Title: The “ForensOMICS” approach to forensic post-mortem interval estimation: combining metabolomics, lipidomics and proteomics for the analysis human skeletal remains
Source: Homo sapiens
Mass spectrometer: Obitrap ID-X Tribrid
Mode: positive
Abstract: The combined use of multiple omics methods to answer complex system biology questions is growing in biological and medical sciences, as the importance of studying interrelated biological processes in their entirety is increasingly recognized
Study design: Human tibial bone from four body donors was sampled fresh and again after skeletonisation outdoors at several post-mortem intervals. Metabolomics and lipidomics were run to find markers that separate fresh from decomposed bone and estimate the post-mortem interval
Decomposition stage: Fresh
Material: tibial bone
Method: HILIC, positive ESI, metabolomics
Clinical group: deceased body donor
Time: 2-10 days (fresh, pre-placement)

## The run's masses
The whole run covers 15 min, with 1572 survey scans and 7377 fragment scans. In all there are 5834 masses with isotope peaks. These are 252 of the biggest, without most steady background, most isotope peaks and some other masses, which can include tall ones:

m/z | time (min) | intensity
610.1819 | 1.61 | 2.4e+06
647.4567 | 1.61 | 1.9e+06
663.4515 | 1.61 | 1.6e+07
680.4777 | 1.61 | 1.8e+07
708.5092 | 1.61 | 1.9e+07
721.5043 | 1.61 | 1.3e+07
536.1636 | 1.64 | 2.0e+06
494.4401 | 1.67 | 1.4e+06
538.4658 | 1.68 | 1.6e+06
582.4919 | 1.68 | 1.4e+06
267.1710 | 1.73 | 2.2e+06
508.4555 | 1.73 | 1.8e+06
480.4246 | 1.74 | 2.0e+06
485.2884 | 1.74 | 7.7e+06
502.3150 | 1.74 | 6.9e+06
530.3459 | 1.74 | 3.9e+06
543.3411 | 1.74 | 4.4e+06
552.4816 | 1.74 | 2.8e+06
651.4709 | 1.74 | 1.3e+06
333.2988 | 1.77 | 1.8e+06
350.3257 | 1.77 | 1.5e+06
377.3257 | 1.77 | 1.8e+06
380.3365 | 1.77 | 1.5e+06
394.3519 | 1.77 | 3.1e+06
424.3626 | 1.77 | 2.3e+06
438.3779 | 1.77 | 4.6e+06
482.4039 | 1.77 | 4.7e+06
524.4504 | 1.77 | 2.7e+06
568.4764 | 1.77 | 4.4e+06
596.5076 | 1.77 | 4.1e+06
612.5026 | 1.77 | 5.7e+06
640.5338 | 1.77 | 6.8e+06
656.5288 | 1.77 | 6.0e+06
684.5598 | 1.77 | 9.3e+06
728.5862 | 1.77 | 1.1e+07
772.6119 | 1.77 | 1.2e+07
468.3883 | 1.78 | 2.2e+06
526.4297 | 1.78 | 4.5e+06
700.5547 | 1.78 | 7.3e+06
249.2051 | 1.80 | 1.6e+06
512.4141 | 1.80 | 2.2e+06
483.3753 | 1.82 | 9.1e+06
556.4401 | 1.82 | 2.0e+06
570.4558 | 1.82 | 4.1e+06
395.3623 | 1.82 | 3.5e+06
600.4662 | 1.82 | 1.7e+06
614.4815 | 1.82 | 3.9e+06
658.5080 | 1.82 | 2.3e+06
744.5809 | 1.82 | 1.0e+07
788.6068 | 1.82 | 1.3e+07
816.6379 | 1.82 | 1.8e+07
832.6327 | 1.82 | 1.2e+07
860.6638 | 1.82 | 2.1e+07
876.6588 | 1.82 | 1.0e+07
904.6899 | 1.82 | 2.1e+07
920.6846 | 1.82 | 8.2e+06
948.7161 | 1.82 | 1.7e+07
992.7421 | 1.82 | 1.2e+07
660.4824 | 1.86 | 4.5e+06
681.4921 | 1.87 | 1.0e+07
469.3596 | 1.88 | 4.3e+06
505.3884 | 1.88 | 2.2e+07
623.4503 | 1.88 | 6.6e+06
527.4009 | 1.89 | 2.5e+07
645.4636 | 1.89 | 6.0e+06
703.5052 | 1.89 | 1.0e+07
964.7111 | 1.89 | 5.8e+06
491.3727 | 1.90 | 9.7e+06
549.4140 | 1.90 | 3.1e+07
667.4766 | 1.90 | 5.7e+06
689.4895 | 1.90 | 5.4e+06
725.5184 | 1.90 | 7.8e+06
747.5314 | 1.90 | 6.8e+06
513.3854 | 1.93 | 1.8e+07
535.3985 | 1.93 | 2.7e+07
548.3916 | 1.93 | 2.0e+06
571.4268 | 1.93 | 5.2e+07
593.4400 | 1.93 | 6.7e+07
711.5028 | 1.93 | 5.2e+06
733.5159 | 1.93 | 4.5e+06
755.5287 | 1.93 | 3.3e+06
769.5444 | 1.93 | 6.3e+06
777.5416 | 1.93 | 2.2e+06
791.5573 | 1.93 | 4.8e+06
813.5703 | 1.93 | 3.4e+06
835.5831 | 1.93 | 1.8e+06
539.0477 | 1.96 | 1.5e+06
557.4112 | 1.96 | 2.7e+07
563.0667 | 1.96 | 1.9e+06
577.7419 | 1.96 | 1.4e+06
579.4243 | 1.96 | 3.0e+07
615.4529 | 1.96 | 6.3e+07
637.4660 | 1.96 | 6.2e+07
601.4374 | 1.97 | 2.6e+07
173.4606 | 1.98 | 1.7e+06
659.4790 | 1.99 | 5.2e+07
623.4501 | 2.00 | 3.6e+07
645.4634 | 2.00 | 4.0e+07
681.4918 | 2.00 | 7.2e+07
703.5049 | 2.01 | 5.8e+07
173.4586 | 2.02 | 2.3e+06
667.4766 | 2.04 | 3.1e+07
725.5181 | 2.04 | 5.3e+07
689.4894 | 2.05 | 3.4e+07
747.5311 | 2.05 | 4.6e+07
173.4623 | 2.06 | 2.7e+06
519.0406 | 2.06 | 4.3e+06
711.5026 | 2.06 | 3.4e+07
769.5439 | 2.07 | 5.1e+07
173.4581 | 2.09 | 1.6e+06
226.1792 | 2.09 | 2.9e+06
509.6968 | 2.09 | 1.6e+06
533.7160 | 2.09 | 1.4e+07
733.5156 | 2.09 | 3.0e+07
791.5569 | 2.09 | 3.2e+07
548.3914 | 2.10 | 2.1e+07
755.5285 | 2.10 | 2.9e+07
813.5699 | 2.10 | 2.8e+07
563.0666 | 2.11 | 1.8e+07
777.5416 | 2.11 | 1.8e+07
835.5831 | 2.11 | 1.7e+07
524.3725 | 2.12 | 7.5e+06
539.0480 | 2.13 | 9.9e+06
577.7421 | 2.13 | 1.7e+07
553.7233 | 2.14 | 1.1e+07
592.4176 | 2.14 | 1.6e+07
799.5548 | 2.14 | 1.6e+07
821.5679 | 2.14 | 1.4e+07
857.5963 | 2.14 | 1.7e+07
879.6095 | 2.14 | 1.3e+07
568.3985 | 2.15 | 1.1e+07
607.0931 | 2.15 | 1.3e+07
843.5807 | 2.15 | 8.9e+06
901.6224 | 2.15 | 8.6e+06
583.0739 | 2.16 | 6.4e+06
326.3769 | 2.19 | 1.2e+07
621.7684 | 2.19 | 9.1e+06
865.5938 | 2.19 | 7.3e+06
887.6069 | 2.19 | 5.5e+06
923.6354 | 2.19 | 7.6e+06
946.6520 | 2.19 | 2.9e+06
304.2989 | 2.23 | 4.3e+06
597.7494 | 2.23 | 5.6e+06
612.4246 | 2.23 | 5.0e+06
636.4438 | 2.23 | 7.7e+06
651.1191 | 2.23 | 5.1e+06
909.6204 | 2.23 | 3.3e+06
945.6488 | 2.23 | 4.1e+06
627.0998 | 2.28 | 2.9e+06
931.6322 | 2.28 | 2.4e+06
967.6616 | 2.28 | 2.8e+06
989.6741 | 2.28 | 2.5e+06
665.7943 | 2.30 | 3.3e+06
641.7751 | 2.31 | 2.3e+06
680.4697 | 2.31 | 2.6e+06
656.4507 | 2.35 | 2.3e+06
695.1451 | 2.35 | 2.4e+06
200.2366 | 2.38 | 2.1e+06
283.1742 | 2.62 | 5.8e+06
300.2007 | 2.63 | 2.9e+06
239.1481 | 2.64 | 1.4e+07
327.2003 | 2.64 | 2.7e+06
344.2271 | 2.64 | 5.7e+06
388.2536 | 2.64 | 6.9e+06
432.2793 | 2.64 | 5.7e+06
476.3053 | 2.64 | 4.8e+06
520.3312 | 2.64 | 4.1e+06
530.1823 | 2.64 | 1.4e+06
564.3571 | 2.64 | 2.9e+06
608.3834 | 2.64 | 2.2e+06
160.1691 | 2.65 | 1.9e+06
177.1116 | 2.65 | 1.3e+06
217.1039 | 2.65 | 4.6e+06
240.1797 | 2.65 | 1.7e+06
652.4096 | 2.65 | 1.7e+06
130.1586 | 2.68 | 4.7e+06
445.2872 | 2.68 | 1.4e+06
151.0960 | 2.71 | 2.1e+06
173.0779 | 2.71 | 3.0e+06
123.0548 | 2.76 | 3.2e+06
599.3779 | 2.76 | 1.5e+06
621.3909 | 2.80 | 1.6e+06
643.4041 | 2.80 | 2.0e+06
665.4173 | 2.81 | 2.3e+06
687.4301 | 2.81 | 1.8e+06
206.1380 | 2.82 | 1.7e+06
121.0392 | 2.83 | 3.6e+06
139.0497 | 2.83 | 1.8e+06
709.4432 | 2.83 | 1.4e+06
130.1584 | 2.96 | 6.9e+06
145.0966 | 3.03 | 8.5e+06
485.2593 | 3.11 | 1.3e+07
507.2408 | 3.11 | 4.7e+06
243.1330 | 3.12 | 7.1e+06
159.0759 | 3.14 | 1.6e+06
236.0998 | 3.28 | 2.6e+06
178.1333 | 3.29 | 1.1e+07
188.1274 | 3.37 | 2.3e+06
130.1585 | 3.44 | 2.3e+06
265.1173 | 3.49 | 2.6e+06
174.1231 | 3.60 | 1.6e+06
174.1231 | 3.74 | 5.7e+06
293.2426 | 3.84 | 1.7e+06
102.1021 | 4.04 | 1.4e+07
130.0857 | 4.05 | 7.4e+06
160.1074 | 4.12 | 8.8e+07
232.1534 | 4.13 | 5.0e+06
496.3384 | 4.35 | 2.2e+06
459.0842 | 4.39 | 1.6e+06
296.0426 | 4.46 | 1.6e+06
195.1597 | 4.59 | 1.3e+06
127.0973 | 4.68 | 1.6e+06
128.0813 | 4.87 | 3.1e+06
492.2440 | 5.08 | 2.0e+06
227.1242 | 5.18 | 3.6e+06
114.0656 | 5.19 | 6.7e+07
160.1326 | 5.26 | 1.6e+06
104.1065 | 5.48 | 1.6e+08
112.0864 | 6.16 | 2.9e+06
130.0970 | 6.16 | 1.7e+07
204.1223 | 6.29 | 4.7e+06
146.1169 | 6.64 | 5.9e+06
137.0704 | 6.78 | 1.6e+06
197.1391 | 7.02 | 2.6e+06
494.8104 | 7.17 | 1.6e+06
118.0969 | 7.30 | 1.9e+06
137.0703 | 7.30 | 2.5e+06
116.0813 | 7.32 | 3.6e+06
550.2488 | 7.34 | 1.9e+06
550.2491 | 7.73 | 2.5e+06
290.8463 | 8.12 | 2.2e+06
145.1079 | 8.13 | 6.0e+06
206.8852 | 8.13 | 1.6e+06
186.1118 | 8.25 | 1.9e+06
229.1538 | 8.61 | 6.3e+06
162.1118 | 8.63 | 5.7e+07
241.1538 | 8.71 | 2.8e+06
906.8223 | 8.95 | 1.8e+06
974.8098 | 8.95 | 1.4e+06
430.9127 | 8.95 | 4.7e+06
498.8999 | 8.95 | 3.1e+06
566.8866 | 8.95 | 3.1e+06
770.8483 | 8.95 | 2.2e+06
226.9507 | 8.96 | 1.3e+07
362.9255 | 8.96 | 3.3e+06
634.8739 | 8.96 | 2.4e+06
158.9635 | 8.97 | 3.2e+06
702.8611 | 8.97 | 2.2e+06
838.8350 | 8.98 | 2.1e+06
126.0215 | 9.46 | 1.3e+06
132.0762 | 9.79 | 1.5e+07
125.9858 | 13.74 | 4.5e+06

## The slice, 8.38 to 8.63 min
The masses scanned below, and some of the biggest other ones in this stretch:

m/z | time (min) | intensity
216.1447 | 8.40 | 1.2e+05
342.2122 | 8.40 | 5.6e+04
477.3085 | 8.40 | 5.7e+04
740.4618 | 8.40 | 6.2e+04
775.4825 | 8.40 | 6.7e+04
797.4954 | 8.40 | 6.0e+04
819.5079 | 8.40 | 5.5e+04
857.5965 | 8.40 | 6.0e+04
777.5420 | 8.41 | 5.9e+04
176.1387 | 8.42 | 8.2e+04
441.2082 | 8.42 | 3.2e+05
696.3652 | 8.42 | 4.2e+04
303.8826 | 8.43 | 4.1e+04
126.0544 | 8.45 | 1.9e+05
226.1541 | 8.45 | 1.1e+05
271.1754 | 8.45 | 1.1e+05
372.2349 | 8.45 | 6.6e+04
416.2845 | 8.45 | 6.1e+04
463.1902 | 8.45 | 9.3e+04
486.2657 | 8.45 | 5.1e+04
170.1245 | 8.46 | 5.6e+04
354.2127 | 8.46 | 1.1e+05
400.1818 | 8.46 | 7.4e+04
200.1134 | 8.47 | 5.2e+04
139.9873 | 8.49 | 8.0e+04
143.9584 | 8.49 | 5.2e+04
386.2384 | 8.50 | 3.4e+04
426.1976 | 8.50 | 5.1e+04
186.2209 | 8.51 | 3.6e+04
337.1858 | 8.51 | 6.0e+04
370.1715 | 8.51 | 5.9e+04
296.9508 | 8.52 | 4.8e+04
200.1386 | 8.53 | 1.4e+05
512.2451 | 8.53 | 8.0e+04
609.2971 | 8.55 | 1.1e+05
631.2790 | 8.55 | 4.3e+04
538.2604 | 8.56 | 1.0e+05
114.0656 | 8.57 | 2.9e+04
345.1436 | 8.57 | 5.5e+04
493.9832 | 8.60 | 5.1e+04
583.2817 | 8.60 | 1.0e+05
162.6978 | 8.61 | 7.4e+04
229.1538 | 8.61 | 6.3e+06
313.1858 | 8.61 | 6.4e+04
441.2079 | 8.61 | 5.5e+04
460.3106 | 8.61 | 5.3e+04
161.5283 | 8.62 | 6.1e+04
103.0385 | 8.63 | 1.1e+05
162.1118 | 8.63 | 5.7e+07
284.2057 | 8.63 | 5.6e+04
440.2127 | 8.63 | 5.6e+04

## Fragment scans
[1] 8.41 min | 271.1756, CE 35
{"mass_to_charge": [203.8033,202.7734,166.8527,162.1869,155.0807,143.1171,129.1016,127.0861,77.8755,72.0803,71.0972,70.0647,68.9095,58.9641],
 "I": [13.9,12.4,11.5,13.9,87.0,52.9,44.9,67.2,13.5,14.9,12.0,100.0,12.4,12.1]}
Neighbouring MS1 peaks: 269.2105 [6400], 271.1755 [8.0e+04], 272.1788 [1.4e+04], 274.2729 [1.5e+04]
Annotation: C12H23N4O3+; most likely C12H22N4O3 as [M+H]+. No structure assigned.
Peaks: 70.0647 = C4H8N+ | 72.0803 = C4H10N+ | 127.0861 = C6H11N2O+ | 129.1016 = C6H13N2O+ | 143.1171 = C7H15N2O+ | 155.0807 = C7H11N2O2+
Ranked candidates for C12H22N4O3 [M+H]+: 9% CC(C)C(NC(=O)CNC(=O)C1CCCN1)C(N)=O (in silico) | 6% CC(C)C(NC(=O)C1CCCN1C(=O)CN)C(N)=O (in silico) | 85% not listed

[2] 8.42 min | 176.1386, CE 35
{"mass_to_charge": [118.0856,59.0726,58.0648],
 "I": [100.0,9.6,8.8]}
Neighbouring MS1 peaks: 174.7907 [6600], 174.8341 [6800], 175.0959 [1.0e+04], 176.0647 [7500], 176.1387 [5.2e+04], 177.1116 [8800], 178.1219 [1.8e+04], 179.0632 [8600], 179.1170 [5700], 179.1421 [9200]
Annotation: Best ion formula, uncertain: C7H18N3O2+.
Peaks: 58.0648 = C3H8N+ | 118.0856 = C5H12NO2+ (loss of C2H6N2)

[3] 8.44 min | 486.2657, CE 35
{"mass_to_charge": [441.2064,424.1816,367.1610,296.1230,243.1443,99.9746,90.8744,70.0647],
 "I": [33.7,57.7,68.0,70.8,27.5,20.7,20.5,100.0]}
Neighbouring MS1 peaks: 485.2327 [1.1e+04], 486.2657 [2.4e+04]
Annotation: Neutral losses: C2H7N to 441.2064.

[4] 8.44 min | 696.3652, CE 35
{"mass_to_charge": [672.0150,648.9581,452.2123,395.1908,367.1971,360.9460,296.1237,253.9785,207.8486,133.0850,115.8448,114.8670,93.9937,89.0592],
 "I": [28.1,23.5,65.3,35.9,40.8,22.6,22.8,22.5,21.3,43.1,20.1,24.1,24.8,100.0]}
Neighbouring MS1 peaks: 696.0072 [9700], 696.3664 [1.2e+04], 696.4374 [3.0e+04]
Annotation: Unassigned. The spectrum may be mixed.

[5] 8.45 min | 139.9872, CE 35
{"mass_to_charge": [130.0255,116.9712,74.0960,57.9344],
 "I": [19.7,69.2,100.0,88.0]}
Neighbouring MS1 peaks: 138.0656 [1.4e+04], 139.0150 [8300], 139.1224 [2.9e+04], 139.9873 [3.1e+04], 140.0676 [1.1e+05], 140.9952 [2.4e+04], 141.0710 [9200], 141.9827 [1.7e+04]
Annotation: Likely inorganic or metal-containing ion. A better scan would help confirm this. The spectrum may be mixed.

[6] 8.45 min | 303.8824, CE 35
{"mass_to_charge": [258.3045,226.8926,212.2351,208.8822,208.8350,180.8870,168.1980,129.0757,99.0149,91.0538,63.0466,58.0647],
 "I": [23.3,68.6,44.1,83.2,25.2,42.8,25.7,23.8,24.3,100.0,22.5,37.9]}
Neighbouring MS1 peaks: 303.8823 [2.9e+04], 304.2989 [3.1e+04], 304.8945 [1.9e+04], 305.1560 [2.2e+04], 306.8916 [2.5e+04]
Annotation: Likely inorganic or metal-containing ion. A better scan would help confirm this. The spectrum may be mixed.

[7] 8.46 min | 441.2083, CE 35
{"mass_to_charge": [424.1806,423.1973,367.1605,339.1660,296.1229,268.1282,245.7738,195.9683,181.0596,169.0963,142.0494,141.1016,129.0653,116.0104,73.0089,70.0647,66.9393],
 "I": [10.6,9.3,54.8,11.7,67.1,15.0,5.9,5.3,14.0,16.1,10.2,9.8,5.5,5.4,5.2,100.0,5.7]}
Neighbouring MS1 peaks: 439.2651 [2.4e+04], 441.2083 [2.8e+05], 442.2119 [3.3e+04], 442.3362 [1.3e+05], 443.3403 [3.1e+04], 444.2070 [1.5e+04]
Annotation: Best ion formula, uncertain: C18H29N6O7+. This ion alone may not settle the call.
Peaks: 70.0647 = C4H8N+ | 129.0653 = C5H9N2O2+ | 141.1016 = C7H13N2O+ | 142.0494 = C6H8NO3+ | 169.0963 = C8H13N2O2+ | 181.0596 = C8H9N2O3+ | 268.1282 = C12H18N3O4+ | 296.1229 = C13H18N3O5+ | 423.1973 = C18H27N6O6+ (loss of H2O) | 424.1806 = C18H26N5O7+ (loss of NH3)

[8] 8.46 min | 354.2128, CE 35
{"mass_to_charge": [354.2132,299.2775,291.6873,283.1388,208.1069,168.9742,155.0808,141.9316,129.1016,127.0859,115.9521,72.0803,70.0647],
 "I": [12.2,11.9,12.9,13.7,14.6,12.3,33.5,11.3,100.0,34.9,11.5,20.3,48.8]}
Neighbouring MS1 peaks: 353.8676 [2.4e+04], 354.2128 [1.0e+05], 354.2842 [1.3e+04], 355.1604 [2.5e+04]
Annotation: C16H28N5O4+; most likely C16H27N5O4 as [M+H]+. No structure assigned. A better scan would help confirm this.
Peaks: 70.0647 = C4H8N+ | 72.0803 = C4H10N+ | 127.0859 = C6H11N2O+ | 129.1016 = C6H13N2O+ | 155.0808 = C7H11N2O2+ | 208.1069 = C10H14N3O2+ | 283.1388 = C12H19N4O4+ (loss of C4H9N) | 354.2132 = C16H28N5O4+ (precursor)
Ranked candidates for C16H27N5O4 [M+H]+: 8% CC(NC(=O)C1CCCN1C(=O)CN)C(=O)NCC(=O)N1CCCC1 (in silico) | 3% CNC(=O)C1CCCN1C(=O)C(C)NC(=O)C1CCCN1C(=O)CN (in silico) | 89% not listed

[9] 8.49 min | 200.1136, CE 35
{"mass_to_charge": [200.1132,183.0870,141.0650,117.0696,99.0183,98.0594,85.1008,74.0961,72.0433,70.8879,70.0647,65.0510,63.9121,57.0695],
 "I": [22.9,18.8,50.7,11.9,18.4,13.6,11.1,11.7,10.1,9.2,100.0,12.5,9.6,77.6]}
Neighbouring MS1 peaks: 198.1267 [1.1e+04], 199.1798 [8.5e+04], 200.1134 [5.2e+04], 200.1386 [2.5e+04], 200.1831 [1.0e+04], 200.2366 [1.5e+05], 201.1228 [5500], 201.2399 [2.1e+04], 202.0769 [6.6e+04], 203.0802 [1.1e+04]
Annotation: C7H14N5O2+; most likely C7H13N5O2 as [M+H]+. No structure assigned. The spectrum may be mixed.
Peaks: 57.0695 = C4H9+ | 70.0647 = C4H8N+ | 72.0433 = C3H6NO+ | 74.0961 = C4H12N+ | 98.0594 = C5H8NO+ | 99.0183 = C3H3N2O2+ | 141.0650 = C6H9N2O2+ (loss of CH5N3) | 183.0870 = C7H11N4O2+ (loss of NH3) | 200.1132 = C7H14N5O2+ (precursor)
Ranked candidates for C7H13N5O2 [M+H]+: 30% 2-[3-(2,5-dioxoimidazolidin-4-yl)propyl]guanidine, NC(N)=NCCCC1NC(=O)NC1=O | 70% not listed

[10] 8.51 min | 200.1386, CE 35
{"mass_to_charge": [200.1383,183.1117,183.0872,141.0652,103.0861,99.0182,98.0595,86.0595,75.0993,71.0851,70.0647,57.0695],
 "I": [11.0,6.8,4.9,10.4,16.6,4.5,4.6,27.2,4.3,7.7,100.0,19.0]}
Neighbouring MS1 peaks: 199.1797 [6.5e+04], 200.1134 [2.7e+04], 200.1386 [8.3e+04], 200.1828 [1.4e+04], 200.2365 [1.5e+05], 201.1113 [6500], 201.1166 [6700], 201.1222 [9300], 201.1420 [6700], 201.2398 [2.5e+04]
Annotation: C9H18N3O2+; most likely C9H17N3O2 as [M+H]+. No structure assigned. Likely class: Carboxylic acids and derivatives. The spectrum may be mixed.
Peaks: 57.0695 = C4H9+ | 70.0647 = C4H8N+ | 71.0851 = C5H11+ | 86.0595 = C4H8NO+ | 98.0595 = C5H8NO+ | 99.0182 = C3H3N2O2+ | 103.0861 = C4H11N2O+ (loss of C5H7NO) | 141.0652 = C6H9N2O2+ (loss of C3H9N) | 183.1117 = C9H15N2O2+ (loss of NH3) | 200.1383 = C9H18N3O2+ (precursor)
Ranked candidates for C9H17N3O2 [M+H]+: 19% N-(4-amino-4-oxobutyl)pyrrolidine-2-carboxamide, NC(=O)CCCNC(=O)C1CCCN1 | 4% 2-amino-N-(4-amino-4-oxobutyl)pent-4-enamide, C=CCC(N)C(=O)NCCCC(N)=O | 77% not listed

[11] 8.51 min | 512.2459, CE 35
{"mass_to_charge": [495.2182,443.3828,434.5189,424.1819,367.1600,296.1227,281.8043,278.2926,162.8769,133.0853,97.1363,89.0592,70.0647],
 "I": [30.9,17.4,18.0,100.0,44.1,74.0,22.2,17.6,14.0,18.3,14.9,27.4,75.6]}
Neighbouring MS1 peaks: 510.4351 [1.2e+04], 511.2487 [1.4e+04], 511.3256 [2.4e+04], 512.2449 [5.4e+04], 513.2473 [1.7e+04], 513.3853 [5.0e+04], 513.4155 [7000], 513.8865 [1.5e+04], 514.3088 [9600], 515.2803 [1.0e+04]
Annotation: Neutral losses: NH3 to 495.2182.

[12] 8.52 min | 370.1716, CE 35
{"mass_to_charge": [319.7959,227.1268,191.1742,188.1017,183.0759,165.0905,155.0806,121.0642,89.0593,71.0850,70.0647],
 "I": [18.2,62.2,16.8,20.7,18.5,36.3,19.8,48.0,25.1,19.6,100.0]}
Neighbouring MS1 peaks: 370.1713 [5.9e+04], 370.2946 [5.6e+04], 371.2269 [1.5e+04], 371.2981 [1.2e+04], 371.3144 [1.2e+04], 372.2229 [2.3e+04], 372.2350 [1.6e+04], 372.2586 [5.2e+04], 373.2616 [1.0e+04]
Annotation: Best ion formula, uncertain: C15H24N5O6+.
Peaks: 70.0647 = C4H8N+ | 71.0850 = C5H11+ | 89.0593 = C4H9O2+ | 121.0642 = C8H9O+ | 155.0806 = C7H11N2O2+ | 165.0905 = C10H13O2+ | 183.0759 = C8H11N2O3+ | 188.1017 = C7H14N3O3+ | 227.1268 = C12H19O4+

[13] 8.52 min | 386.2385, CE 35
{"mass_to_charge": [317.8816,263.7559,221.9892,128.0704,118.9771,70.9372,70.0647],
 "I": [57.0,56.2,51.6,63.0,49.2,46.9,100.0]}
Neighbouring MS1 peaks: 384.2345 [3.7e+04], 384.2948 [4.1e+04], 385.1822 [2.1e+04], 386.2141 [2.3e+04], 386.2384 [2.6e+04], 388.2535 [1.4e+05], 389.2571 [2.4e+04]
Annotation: Best ion formula, uncertain: C17H32N5O5+. This ion alone may not settle the call.

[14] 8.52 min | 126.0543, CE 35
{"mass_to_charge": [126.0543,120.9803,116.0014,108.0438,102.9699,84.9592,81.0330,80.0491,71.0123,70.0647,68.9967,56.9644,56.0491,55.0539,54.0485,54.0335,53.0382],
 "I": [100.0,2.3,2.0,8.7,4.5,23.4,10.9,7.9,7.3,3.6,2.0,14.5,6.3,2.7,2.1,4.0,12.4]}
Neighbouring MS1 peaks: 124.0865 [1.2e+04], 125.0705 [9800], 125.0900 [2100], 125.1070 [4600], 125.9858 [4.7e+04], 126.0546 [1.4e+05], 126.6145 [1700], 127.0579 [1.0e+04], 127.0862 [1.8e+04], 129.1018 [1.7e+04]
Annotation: C6H8NO2+; most likely C6H7NO2 as [M+H]+. No structure assigned.
Peaks: 53.0382 = C4H5+ (loss of C2H3NO2) | 54.0335 = C3H4N+ (loss of C3H4O2) | 55.0539 = C4H7+ (loss of C2HNO2) | 56.0491 = C3H6N+ (loss of C3H2O2) | 68.9967 = C3HO2+ (loss of C3H7N) | 70.0647 = C4H8N+ (loss of C2O2) | 71.0123 = C3H3O2+ (loss of C3H5N) | 80.0491 = C5H6N+ (loss of CH2O2) | 81.0330 = C5H5O+ (loss of CH3NO) | 108.0438 = C6H6NO+ (loss of H2O) | 126.0543 = C6H8NO2+ (precursor)
Ranked candidates for C6H7NO2 [M+H]+: 9% 7-methyl-4H-1,4-oxazepin-5-one, CC1=CC(=O)NC=CO1 | 6% 2-methyl-4H-1,4-oxazepin-5-one, CC1=CNC(=O)C=CO1 | 4% Cc1occc(=O)c1N (in silico) | 3% 2-methyl-1,4-oxazepin-6-ol, CC1=CN=CC(O)=CO1 | 3% Cc1c(N)occc1=O (in silico) | 75% not listed

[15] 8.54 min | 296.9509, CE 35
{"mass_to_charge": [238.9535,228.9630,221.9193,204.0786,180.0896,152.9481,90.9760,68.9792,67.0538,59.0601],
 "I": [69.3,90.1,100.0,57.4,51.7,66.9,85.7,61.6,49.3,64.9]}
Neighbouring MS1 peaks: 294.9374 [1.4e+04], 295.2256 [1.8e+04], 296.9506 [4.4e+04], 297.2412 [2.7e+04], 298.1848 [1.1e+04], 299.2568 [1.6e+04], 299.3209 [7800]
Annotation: Likely inorganic or metal-containing ion.

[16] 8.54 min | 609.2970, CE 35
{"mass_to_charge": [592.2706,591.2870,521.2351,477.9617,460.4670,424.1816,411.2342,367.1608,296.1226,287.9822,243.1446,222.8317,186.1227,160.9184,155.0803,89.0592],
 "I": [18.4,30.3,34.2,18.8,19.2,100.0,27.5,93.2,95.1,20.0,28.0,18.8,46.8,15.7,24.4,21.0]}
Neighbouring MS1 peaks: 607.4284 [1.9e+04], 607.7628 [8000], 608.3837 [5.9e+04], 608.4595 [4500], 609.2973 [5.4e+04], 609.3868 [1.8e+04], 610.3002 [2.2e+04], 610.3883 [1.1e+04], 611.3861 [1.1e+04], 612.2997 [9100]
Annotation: Best ion formula, uncertain: C26H41N8O9+.
Peaks: 89.0592 = C4H9O2+ | 155.0803 = C7H11N2O2+ | 186.1227 = C8H16N3O2+ | 243.1446 = C10H19N4O3+ | 296.1226 = C13H18N3O5+ | 591.2870 = C26H39N8O8+ (loss of H2O) | 592.2706 = C26H38N7O9+ (loss of NH3)

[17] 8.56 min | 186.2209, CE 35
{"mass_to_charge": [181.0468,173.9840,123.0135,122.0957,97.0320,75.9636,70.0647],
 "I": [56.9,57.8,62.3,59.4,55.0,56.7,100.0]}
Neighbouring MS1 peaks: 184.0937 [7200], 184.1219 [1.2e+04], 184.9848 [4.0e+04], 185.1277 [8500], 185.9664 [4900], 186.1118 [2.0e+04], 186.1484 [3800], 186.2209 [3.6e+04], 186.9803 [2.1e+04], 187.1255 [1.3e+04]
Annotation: The ion is C12H28N+. Much of the strong signal is not assigned to this ion.

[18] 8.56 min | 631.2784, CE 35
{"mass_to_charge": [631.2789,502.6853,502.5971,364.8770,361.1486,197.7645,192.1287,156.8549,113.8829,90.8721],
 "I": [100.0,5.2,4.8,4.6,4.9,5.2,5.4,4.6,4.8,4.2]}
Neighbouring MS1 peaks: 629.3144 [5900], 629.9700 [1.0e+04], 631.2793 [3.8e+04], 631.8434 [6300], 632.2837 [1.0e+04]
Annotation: Best ion formula, uncertain: C26H40N8NaO9+. This ion alone may not settle the call.

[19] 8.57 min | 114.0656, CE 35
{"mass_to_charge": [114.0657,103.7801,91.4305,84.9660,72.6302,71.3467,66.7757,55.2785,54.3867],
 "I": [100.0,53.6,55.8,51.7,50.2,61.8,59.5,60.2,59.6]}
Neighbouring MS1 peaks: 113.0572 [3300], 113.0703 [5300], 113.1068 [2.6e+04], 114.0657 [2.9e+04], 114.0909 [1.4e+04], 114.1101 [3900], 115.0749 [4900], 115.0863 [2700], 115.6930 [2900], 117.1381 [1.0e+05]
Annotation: Best ion formula, uncertain: C4H8N3O+. A better scan would help confirm this. Much of the strong signal is not assigned to this ion.

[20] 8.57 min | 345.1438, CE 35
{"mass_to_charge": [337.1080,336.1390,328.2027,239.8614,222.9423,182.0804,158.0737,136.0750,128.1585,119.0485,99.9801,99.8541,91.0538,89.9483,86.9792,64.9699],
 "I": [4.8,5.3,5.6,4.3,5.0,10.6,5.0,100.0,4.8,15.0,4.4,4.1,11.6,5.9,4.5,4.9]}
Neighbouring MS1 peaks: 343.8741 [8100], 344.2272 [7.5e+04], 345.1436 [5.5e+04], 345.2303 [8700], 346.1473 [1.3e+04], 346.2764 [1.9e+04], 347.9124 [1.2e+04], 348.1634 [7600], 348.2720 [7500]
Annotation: [M+H]+ of C18H20N2O5; a weak lead is Tyr-Tyr, NC(Cc1ccc(O)cc1)C(=O)NC(Cc1ccc(O)cc1)C(=O)O or something close to it. A better scan would help confirm this.
Peaks: 91.0538 = C7H7+ | 119.0485 = C8H7O+ | 136.0750 = C8H10NO+ | 182.0804 = C9H12NO3+
Ranked candidates for C18H20N2O5 [M+H]+: 37% Tyr-Tyr, NC(Cc1ccc(O)cc1)C(=O)NC(Cc1ccc(O)cc1)C(=O)O | 63% not listed

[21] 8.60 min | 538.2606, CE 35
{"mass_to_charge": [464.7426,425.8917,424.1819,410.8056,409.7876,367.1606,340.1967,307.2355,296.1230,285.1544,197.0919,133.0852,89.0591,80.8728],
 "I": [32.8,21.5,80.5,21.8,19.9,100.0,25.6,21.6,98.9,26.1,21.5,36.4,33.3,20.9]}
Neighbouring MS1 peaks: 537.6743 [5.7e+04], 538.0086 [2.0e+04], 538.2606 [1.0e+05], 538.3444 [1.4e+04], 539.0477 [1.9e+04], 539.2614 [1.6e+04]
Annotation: No annotation.

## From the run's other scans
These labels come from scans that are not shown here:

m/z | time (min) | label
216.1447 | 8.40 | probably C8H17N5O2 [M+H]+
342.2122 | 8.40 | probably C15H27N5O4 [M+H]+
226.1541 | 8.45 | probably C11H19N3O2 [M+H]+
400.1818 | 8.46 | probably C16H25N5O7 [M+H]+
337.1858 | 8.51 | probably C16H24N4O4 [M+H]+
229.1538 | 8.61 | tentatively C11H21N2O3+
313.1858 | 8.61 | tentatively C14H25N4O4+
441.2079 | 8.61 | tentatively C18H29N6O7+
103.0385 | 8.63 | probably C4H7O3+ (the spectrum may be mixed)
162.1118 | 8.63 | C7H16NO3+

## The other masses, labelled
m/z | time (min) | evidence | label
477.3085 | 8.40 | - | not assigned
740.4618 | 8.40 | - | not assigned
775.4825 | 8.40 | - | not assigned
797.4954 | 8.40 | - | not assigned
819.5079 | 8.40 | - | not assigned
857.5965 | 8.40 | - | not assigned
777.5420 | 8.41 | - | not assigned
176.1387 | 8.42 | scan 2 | tentatively C7H18N3O2+
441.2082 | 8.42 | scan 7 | tentatively C18H29N6O7+
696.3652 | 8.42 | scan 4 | not assigned
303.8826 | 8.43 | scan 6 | probably an inorganic or metal-containing ion
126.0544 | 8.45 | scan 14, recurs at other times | probably C6H7NO2 [M+H]+ (perhaps background, or a peak's tail)
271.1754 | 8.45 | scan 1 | probably C12H22N4O3 [M+H]+
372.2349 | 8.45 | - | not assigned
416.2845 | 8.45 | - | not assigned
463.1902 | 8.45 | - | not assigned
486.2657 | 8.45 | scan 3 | not assigned
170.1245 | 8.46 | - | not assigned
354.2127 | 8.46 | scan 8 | probably C16H27N5O4 [M+H]+
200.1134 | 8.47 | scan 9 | probably C7H13N5O2 [M+H]+ (the spectrum may be mixed)
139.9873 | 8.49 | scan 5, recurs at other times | probably an inorganic or metal-containing ion (perhaps background, or a peak's tail)
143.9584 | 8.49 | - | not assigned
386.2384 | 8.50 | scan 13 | tentatively C17H32N5O5+
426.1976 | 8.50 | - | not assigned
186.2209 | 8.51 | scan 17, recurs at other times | probably C12H28N+ (the spectrum may be mixed) (perhaps background, or a peak's tail)
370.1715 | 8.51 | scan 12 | tentatively C15H24N5O6+
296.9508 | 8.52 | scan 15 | probably an inorganic or metal-containing ion
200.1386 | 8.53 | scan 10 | probably C9H17N3O2 [M+H]+ (the spectrum may be mixed)
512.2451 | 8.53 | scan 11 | not assigned
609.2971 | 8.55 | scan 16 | tentatively C26H41N8O9+
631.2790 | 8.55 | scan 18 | tentatively C26H40N8NaO9+
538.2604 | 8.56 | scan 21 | not assigned
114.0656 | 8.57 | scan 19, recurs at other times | tentatively C4H8N3O+ (the spectrum may be mixed) (perhaps background, or a peak's tail)
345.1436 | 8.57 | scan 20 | tentatively Tyr-Tyr or an isomer, C18H20N2O5 [M+H]+
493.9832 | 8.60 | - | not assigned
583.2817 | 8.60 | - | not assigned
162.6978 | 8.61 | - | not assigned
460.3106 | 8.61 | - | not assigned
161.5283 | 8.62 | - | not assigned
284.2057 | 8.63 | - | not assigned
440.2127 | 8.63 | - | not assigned